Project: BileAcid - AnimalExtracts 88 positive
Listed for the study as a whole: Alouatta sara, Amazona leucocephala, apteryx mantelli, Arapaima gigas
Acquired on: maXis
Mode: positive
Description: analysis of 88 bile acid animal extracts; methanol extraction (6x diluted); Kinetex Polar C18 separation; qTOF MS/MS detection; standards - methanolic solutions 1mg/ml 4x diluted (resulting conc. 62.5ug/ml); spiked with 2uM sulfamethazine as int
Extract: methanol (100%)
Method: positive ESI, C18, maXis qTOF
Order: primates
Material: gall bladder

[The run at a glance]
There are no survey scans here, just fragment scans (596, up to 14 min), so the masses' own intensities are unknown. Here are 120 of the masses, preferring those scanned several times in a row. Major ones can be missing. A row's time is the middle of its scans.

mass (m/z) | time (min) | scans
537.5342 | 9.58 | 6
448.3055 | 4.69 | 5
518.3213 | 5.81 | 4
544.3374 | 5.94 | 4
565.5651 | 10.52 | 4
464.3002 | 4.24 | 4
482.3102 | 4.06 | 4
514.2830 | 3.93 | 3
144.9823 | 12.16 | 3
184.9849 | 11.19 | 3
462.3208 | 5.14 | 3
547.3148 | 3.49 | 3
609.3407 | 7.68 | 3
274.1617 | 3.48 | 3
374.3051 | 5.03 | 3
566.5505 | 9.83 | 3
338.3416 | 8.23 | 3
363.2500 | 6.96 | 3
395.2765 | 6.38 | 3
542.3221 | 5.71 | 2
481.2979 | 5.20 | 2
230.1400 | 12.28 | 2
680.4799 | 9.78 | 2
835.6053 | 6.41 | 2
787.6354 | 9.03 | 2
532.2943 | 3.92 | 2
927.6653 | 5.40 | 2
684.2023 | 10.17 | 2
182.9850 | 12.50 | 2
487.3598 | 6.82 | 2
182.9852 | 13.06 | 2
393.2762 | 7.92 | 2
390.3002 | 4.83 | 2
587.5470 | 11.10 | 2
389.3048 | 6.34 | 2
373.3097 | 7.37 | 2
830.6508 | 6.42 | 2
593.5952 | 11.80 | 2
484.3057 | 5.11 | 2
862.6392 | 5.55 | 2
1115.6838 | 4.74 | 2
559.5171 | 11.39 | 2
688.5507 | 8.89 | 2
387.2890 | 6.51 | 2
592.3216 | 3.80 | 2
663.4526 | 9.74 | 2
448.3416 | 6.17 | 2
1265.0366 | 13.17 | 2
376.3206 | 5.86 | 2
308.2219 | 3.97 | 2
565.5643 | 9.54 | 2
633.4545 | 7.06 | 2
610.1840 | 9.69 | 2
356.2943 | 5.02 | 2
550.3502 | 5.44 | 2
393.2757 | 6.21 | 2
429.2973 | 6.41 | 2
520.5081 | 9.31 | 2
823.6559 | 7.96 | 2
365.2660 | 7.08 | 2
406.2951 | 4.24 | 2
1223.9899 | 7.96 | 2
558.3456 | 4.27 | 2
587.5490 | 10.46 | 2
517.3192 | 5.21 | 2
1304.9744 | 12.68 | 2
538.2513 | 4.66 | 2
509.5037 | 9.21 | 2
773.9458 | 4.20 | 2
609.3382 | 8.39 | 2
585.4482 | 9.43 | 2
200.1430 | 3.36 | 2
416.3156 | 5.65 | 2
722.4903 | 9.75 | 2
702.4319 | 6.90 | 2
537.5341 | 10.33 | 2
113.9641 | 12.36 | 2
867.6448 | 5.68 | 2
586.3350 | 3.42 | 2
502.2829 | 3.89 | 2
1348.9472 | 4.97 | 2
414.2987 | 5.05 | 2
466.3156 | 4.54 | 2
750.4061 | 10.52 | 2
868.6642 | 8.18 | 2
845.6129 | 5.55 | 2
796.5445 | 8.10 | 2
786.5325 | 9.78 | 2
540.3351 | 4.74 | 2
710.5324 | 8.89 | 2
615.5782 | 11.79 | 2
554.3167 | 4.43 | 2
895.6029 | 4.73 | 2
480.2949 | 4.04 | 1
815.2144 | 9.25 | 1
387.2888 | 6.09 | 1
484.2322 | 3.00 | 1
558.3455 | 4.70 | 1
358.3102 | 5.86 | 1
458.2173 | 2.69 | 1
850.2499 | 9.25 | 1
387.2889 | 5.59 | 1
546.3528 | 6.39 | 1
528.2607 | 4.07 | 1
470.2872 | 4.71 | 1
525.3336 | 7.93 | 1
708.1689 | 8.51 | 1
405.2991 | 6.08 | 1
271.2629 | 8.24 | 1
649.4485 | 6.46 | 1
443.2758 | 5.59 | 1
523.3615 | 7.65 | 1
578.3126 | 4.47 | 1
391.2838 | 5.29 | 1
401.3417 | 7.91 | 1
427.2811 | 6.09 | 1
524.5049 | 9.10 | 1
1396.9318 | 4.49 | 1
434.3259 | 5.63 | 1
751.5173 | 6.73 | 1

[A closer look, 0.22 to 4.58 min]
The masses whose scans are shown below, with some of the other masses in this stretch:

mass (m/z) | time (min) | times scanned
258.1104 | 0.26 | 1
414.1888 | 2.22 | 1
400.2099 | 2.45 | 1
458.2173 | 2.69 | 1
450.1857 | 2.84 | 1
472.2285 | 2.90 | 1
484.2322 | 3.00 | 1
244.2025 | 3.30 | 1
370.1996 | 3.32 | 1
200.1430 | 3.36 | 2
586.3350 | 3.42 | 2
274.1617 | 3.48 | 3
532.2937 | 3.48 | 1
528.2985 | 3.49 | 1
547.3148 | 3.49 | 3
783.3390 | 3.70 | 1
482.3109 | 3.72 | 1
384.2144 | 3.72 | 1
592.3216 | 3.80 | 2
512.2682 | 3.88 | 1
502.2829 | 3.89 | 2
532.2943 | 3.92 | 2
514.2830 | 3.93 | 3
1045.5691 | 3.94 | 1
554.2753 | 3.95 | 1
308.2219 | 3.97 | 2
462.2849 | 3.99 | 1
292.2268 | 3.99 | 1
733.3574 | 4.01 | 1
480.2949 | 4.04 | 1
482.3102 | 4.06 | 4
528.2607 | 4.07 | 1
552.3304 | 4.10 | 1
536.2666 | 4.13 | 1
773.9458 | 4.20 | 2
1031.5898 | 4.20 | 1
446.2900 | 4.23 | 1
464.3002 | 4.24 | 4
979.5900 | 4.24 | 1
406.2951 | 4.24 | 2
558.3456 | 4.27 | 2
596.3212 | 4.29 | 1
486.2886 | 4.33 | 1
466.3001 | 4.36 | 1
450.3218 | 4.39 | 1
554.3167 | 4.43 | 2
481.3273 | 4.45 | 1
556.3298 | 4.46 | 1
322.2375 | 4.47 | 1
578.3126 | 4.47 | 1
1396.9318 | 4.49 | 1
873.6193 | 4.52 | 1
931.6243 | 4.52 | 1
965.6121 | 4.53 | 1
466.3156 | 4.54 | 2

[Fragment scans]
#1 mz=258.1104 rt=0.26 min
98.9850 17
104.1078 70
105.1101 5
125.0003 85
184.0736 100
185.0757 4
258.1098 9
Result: C8H20NO6P, seen as [M+H]+. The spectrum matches Glycero-3-phosphocholine, C[N+](C)(C)CCOP(=O)([O-])OCC(O)CO (MSI level 2).
Annotated peaks:
258.1098 C8H21NO6P+ (precursor)
125.0003 C2H6O4P+ (loss of C6H15NO2)
104.1078 C5H14NO+ choline
98.9850 H4O4P+ (loss of C8H17NO2)

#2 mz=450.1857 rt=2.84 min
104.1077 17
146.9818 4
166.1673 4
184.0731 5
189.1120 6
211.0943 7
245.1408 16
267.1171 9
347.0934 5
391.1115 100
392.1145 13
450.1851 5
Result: Likely the lipid LPC 9:1;O2 (C17H34NO9P, [M+Na]+).
Annotated peaks:
450.1851 C17H34NNaO9P+ (precursor)
391.1115 C14H25NaO9P+ (loss of C3H9N)
245.1408 C15H19NO2+•
211.0943 C9H16NaO4+
189.1120 C9H17O4+
146.9818 C2H5NaO4P+
104.1077 C5H14NO+

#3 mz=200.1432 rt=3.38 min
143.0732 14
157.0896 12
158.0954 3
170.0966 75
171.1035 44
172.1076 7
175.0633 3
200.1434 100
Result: Ion C14H18N+, likely [M+H]+ of C14H17N; structure open.
Annotated peaks:
200.1434 C14H18N+ (precursor)
171.1035 C12H13N+•
170.0966 C12H12N+ (loss of C2H6)
143.0732 C10H9N+•

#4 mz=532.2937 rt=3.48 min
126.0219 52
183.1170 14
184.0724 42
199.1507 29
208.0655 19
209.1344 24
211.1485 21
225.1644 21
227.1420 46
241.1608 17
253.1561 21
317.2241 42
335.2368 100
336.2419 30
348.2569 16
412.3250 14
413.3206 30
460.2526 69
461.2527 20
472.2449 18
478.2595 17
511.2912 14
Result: No formula scored well. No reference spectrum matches.

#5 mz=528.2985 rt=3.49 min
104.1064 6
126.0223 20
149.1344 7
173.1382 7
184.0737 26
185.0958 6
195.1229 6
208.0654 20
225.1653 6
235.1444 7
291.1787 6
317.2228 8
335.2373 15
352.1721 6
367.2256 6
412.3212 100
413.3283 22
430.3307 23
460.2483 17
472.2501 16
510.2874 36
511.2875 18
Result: Best ion formula, uncertain: C27H46NO7S+.

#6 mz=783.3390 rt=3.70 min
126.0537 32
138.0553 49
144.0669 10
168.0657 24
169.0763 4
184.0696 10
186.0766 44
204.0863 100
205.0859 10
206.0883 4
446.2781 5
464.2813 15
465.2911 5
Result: Small ions: 168.0657 C8H10NO3+, 138.0553 C7H8NO2+. No formula scored well. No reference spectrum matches.

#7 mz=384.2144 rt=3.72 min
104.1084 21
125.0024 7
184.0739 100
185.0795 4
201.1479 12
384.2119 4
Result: Tentatively the lipid LPC 8:0 (C16H34NO7P, [M+H]+).
Annotated peaks:
384.2119 C16H35NO7P+ (precursor)
201.1479 C11H21O3+ (loss of C5H14NO4P)

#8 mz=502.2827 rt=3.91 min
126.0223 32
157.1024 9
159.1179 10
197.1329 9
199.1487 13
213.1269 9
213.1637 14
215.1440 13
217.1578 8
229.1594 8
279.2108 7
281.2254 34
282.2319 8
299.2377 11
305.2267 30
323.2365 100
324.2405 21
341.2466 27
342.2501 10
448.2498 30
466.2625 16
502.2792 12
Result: Ion C25H44NO7S+, likely [M+H]+ of C25H43NO7S; structure open. Likely class: Steroids and steroid derivatives.
Annotated peaks:
502.2792 C25H44NO7S+ (precursor)
466.2625 C25H40NO5S+ (loss of 2 H2O)
341.2466 C23H33O2+
323.2365 C23H31O+
305.2267 C23H29+
299.2377 C21H31O+
229.1594 C16H21O+
217.1578 C15H21O+
213.1637 C16H21+
213.1269 C15H17O+
199.1487 C15H19+
197.1329 C15H17+
126.0223 C2H8NO3S+
Candidates for C25H43NO7S [M+H]+, with the chance of each:
CC(CC(=O)NCCS(=O)(=O)O)C1CCC2C3C(O)C(O)C4CC(O)CCC4(C)C3CCC12C (in silico), p=21%
CC12CCC(O)CC1CC(O)C1C2CC(O)C2(C)C(CCCC(=O)NCCS(=O)(=O)O)CCC12, p=5%
CC(CC(=O)NCCS(=O)(=O)O)C1CCC2C3C(O)CC4CC(O)CCC4(C)C3CC(O)C12C, p=3%
other, p=71%

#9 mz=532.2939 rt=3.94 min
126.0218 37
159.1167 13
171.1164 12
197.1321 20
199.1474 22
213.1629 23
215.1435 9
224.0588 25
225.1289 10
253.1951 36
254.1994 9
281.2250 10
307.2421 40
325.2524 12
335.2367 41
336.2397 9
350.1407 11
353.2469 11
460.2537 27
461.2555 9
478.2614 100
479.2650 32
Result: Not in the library, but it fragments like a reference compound (CC(CCC(O)C(C)C(=O)NCCS(=O)(=O)O)C1CCC2C3C(O)CC4CC(O)CCC4(C)C3CC(O)C12C) offset by -42.0470 = -C3H6. 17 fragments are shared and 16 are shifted. Likely C26H45NO8S, observed as [M+H]+. Treat the relationship as a lead only.
Annotated peaks:
478.2614 C26H40NO5S+ (loss of 3 H2O)
353.2469 C24H33O2+
335.2367 C24H31O+
307.2421 C23H31+
253.1951 C19H25+
213.1629 C16H21+
199.1474 C15H19+
197.1321 C15H17+
171.1164 C13H15+
159.1167 C12H15+
126.0218 C2H8NO3S+

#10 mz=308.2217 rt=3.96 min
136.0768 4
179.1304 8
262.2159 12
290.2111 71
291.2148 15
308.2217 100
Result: Ion C18H30NO3+, likely [M+H]+ of C18H29NO3; structure open.
Annotated peaks:
308.2217 C18H30NO3+ (precursor)
290.2111 C18H28NO2+ (loss of H2O)
262.2159 C17H28NO+ (loss of CH2O2)
179.1304 C11H17NO+•
Candidates for C18H29NO3 [M+H]+, with the chance of each:
1-hydroxy-12-(5-hydroxy-6-methylpyridin-2-yl)dodecan-6-one, Cc1nc(CCCCCCC(=O)CCCCCO)ccc1O, p=6%
12-(4-hydroxyanilino)dodecanoic acid, O=C(O)CCCCCCCCCCCNc1ccc(O)cc1, p=4%
O=C(O)CC1(CN2CC3(CCCCC3)CC2=O)CCCCC1, p=3%
other, p=87%

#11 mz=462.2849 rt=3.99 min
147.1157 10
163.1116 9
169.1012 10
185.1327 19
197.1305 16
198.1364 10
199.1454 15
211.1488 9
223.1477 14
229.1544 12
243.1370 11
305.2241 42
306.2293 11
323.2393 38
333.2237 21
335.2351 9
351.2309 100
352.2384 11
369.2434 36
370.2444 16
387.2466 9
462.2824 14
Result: Small ions: 169.1012 C13H13+, 163.1116 C11H15O+. No formula scored well. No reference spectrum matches.

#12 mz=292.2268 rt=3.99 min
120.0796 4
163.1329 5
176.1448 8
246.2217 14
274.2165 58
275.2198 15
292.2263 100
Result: Neutral losses: H2O to 274.2165, CH2O2 to 246.2217. Formula candidates: C18H30NO2+, score 0.72. Top candidate: [M+H]+ of C18H29NO2. Assuming C18H30NO2+: fragment formulas: 274.2165 C18H28NO+, 246.2217 C17H28N+. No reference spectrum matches.

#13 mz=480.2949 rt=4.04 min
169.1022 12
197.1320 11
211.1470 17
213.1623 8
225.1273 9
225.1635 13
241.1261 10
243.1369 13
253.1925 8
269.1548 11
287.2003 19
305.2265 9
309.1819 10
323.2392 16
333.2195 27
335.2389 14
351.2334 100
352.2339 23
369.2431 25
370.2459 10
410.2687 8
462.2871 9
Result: Best ion formula, uncertain: C26H42NO7+.

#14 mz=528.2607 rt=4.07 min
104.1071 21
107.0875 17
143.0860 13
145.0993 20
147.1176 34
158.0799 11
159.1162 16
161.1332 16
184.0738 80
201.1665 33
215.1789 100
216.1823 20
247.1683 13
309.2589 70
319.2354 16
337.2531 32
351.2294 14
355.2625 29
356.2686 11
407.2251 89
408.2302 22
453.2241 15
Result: Small ions: 143.0860 C11H11+, 104.1071 C5H14NO+. Commonly read as 104.1071 (choline), though other structures fit. No formula scored well. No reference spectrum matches.

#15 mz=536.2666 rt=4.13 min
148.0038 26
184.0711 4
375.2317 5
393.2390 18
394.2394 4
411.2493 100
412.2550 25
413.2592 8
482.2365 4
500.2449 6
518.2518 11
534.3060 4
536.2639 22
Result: Level 2: C26H43NO7S | [M+Na]+ | CC(CCC(=O)NCCS(=O)(=O)O)C1CCC2C3C(O)CC4CC(=O)CCC4(C)C3CC(O)C12C.
Annotated peaks:
536.2639 C26H43NNaO7S+ (precursor)
411.2493 C24H36NaO4+ (loss of C2H7NO3S)
375.2317 C21H36NaO2S+ (loss of C5H7NO5)

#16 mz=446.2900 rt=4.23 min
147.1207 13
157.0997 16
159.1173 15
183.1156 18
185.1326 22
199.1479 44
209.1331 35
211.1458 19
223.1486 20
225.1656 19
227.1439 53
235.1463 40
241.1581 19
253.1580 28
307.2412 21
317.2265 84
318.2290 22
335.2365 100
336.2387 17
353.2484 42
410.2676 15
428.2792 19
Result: [M+H-H2O]+ of C26H41NO6; best candidate, uncertain: 7-oxo-glycodeoxycholate, CC(CCC(=O)NCC(=O)O)C1CCC2C3C(=O)CC4CC(O)CCC4(C)C3CC(O)C12C.
Annotated peaks:
428.2792 C26H38NO4+ (loss of H2O)
410.2676 C26H36NO3+ (loss of 2 H2O)
353.2484 C24H33O2+ (loss of C2H7NO3)
335.2365 C24H31O+
317.2265 C24H29+
307.2412 C23H31+ (loss of C3H9NO5)
253.1580 C18H21O+ (loss of C8H19NO4)
241.1581 C17H21O+
227.1439 C16H19O+
223.1486 C17H19+
209.1331 C16H17+
199.1479 C15H19+
185.1326 C14H17+
159.1173 C12H15+
Candidates for C26H41NO6 [M+H-H2O]+, with the chance of each:
7-oxo-glycodeoxycholate, CC(CCC(=O)NCC(=O)O)C1CCC2C3C(=O)CC4CC(O)CCC4(C)C3CC(O)C12C, p=53%
other, p=47%

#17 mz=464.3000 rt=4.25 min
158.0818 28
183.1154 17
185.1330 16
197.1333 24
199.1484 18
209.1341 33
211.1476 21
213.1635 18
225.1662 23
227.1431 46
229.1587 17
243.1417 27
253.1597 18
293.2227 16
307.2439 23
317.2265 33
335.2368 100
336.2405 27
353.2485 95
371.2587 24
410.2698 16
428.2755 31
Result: Appears at about the same time as scan 16, and together they fit one molecule, C26H41NO6, as [M+H-H2O]+ there and [M+H]+ here. So this ion is probably C26H42NO6+.
Annotated peaks:
410.2698 C26H36NO3+ (loss of 3 H2O)
371.2587 C24H35O3+ (loss of C2H7NO3)
353.2485 C24H33O2+
335.2368 C24H31O+
317.2265 C24H29+
229.1587 C16H21O+
227.1431 C16H19O+
213.1635 C16H21+
211.1476 C16H19+
199.1484 C15H19+
197.1333 C15H17+
185.1330 C14H17+
158.0818 C7H12NO3+
Candidates for C26H41NO6 [M+H]+, with the chance of each:
7-oxo-glycodeoxycholate, CC(CCC(=O)NCC(=O)O)C1CCC2C3C(=O)CC4CC(O)CCC4(C)C3CC(O)C12C, p=50%
other, p=50%

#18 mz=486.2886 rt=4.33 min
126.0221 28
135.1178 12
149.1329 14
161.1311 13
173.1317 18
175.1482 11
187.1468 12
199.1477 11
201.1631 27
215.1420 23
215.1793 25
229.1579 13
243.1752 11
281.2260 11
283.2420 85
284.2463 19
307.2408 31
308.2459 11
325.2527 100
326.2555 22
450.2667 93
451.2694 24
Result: C25H43NO6S, [M+H]+, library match (level 2). SMILES CC(CC(=O)NCCS(=O)(=O)O)C1CCC2C3C(O)CC4CC(O)CCC4(C)C3CCC12C.
Annotated peaks:
450.2667 C25H40NO4S+ (loss of 2 H2O)
325.2527 C23H33O+
283.2420 C21H31+
243.1752 C17H23O+
229.1579 C16H21O+
215.1793 C16H23+
201.1631 C15H21+
199.1477 C15H19+
175.1482 C13H19+
173.1317 C13H17+
149.1329 C11H17+
135.1178 C10H15+
126.0221 C2H8NO3S+

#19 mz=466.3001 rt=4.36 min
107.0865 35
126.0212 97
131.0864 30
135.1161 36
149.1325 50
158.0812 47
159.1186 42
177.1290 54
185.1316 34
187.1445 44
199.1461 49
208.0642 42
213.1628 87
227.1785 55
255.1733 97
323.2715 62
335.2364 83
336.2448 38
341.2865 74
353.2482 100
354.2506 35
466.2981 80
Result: Small ions: 158.0812 C7H12NO3+, 149.1325 C11H17+. No formula scored well. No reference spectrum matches.

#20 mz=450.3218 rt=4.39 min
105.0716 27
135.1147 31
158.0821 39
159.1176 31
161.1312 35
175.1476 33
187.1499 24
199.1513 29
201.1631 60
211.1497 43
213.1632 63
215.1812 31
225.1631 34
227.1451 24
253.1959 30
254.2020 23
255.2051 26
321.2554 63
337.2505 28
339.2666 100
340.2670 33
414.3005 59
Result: Neutral losses: 2 H2O to 414.3005. No formula scored well. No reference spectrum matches.

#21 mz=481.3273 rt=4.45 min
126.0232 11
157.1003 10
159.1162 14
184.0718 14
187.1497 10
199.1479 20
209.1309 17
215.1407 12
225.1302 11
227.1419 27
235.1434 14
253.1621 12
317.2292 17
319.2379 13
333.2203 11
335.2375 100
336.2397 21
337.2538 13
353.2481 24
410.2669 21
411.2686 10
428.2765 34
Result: [M+NH4]+ of C26H41NO6; best candidate, uncertain: 7-oxo-glycodeoxycholate, CC(CCC(=O)NCC(=O)O)C1CCC2C3C(=O)CC4CC(O)CCC4(C)C3CC(O)C12C.
Annotated peaks:
410.2669 C23H38O6+•
353.2481 C24H33O2+
335.2375 C24H31O+
333.2203 C24H29O+
319.2379 C19H31N2O2+ (loss of C7H14O4)
235.1434 C13H19N2O2+
199.1479 C15H19+
159.1162 C12H15+
157.1003 C12H13+
Candidates for C26H41NO6 [M+NH4]+, with the chance of each:
7-oxo-glycodeoxycholate, CC(CCC(=O)NCC(=O)O)C1CCC2C3C(=O)CC4CC(O)CCC4(C)C3CC(O)C12C, p=61%
other, p=39%

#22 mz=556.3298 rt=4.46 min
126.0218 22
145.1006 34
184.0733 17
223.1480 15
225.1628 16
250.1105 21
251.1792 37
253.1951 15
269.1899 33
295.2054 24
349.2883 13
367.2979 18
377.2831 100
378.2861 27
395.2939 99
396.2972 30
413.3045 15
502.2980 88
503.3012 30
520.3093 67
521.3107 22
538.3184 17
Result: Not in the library, but it fragments like a known compound (CC(CCC(=O)NCCS(=O)(=O)O)C1CCC2C3C(O)CC4CC(=O)CCC4(C)C3CC(O)C12C) offset by +42.0470 = +C3H6. (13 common, 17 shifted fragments) Formula C29H49NO7S, [M+H]+. The scaffold is a hypothesis.
Annotated peaks:
520.3093 C29H46NO5S+ (loss of 2 H2O)
502.2980 C29H44NO4S+ (loss of 3 H2O)
395.2939 C27H39O2+
377.2831 C27H37O+
295.2054 C21H27O+
269.1899 C19H25O+
253.1951 C19H25+
251.1792 C19H23+
250.1105 C10H20NO4S+
225.1628 C17H21+
223.1480 C17H19+
145.1006 C11H13+
126.0218 C2H8NO3S+

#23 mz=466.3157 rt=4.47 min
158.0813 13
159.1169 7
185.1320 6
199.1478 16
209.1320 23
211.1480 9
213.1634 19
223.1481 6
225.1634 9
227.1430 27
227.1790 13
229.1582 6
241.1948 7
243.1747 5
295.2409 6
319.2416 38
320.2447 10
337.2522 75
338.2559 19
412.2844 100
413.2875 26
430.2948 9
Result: Tentative: glycocholic acid (C26H43NO6, [M+H]+), CC(CCC(=O)NCC(=O)O)C1CCC2C3C(O)CC4CC(O)CCC4(C)C3CC(O)C12C, or a close isomer. Could also be glycohyocholic acid (CC(CCC(=O)NCC(=O)O)C1CCC2C3C(O)C(O)C4CC(O)CCC4(C)C3CCC12C).
Annotated peaks:
430.2948 C26H40NO4+ (loss of 2 H2O)
412.2844 C26H38NO3+ (loss of 3 H2O)
337.2522 C24H33O+
319.2416 C24H31+
243.1747 C17H23O+
241.1948 C18H25+
229.1582 C16H21O+
227.1790 C17H23+
227.1430 C16H19O+
225.1634 C17H21+
223.1481 C17H19+
213.1634 C16H21+
211.1480 C16H19+
209.1320 C16H17+
199.1478 C15H19+
185.1320 C14H17+
159.1169 C12H15+
158.0813 C7H12NO3+

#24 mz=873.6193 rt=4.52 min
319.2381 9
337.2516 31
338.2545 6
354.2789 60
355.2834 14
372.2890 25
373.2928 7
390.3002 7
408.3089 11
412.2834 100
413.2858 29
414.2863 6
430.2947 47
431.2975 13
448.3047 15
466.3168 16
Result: Ion C50H85N2O10+, likely [M+NH4]+ of C50H81NO10; structure open.
Annotated peaks:
466.3168 C26H44NO6+
448.3047 C26H42NO5+
430.2947 C26H40NO4+
412.2834 C26H38NO3+
390.3002 C24H40NO3+
372.2890 C24H38NO2+
354.2789 C24H36NO+
337.2516 C24H33O+
319.2381 C19H31N2O2+
Candidates, with the chance of each:
CC(CCC(=O)NCC(=O)OC1CCC2(C)C(C1)CC(O)C1C2CC(O)C2(C)C(C(C)CCC(=O)O)CCC12)C1CCC2C3C(O)CC4CC(O)CCC4(C)C3CC(O)C12C as [M+NH4]+, p=20%
CC(CCC(=O)NC(O)C(O)NC(=O)CCC(C)C1CCC2C3C(O)CC4CC(O)CCC4(C)C3CC(O)C12C)C1CCC2C3C(O)CC4CC(O)CCC4(C)C3CC(O)C12C as [M+H]+ (in silico), p=6%
CC(CCC(=O)OC1CCC2(C)C(C1)CC(O)C1C2CC(O)C2(C)C(C(C)CCC(=O)NCC(=O)O)CCC12)C1CCC2C3C(O)CC4CC(O)CCC4(C)C3CC(O)C12C as [M+NH4]+, p=5%
other, p=69%

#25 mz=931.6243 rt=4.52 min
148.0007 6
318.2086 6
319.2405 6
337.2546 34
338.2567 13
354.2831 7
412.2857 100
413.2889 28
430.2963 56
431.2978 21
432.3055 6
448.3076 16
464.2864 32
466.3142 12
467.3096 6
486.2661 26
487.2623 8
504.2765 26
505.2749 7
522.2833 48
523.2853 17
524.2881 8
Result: Comes out with scan 23, and the two masses fit one molecule, C26H43NO6, as [M+H]+ there and [2M+H]+ here. The ion is then C52H87N2O12+.
Annotated peaks:
522.2833 C28H42O9+•
504.2765 C34H36N2O2+•
487.2623 C35H35O2+
464.2864 C22H42NO9+
448.3076 C29H40N2O2+•
430.2963 C26H40NO4+
412.2857 C26H38NO3+

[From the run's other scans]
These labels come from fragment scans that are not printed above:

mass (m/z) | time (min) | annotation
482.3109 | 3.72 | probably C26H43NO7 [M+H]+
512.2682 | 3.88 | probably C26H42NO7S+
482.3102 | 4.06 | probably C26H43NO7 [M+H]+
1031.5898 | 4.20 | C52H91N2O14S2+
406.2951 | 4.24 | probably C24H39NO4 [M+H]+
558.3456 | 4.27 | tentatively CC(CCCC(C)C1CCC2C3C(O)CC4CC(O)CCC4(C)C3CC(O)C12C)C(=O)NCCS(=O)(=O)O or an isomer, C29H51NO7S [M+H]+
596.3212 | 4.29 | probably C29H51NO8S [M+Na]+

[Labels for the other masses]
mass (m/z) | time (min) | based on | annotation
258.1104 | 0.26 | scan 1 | putatively Glycero-3-phosphocholine, C8H20NO6P [M+H]+
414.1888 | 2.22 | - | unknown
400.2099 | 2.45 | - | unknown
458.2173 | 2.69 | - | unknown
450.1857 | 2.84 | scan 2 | likely LPC 9:1;O2, C17H34NO9P [M+Na]+
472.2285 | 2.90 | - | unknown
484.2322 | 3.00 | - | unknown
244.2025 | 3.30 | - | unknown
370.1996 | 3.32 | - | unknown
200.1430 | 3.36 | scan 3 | probably C14H17N [M+H]+
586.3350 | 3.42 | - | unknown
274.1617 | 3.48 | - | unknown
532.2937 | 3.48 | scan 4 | unknown
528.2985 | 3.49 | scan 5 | tentatively C27H46NO7S+
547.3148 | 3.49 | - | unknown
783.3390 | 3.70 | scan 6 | unknown
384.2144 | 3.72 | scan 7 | tentatively LPC 8:0, C16H34NO7P [M+H]+
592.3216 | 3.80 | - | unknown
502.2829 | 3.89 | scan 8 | probably C25H43NO7S [M+H]+
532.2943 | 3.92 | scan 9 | probably C26H45NO8S [M+H]+
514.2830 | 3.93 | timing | probably [M+H-H2O]+ of the molecule that gives 532.2943 (C26H45NO8S)
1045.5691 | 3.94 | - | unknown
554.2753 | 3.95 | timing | probably [M+Na]+ of the molecule that gives 532.2943 (C26H45NO8S)
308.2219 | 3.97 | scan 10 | probably C18H29NO3 [M+H]+
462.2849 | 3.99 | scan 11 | unknown
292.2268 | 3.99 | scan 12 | unknown
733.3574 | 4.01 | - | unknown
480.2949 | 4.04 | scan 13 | tentatively C26H42NO7+
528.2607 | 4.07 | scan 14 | unknown
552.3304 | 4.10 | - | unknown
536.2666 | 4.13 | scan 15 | putatively CC(CCC(=O)NCCS(=O)(=O)O)C1CCC2C3C(O)CC4CC(=O)CCC4(C)C3CC(O)C12C, C26H43NO7S [M+Na]+
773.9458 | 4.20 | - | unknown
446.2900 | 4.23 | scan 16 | tentatively 7-oxo-glycodeoxycholate, C26H41NO6 [M+H-H2O]+
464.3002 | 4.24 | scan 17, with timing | probably [M+H]+ of the molecule that gives 446.2900 (tentatively 7-oxo-glycodeoxycholate)
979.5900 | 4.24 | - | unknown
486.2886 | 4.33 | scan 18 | putatively CC(CC(=O)NCCS(=O)(=O)O)C1CCC2C3C(O)CC4CC(O)CCC4(C)C3CCC12C, C25H43NO6S [M+H]+
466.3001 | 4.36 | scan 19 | unknown
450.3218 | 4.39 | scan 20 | unknown
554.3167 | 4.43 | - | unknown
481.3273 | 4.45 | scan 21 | tentatively 7-oxo-glycodeoxycholate, C26H41NO6 [M+NH4]+
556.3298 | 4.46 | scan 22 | probably C29H49NO7S [M+H]+
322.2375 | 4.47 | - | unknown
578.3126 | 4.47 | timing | probably [M+Na]+ of the molecule that gives 556.3298 (C29H49NO7S)
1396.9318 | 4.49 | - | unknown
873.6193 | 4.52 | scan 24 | probably C50H81NO10 [M+NH4]+
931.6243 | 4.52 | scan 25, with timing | probably [2M+H]+ of the molecule that gives 466.3156 (tentatively glycocholic acid or an isomer)
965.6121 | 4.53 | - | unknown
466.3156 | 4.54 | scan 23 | tentatively glycocholic acid or an isomer, C26H43NO6 [M+H]+

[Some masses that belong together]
- At 3.92 min, 3 masses probably come from one molecule, C26H45NO8S: 532.2943 [M+H]+, 554.2753 [M+Na]+ and 514.2830 [M+H-H2O]+.
- At 4.23 min, 2 masses probably come from one molecule, tentatively 7-oxo-glycodeoxycholate (C26H41NO6): 446.2900 [M+H-H2O]+ and 464.3002 [M+H]+.
- At 4.46 min, 2 masses probably come from one molecule, C29H49NO7S: 556.3298 [M+H]+ and 578.3126 [M+Na]+.
- At 4.54 min, 2 masses probably come from one molecule, tentatively glycocholic acid or an isomer (C26H43NO6): 466.3156 [M+H]+ and 931.6243 [2M+H]+.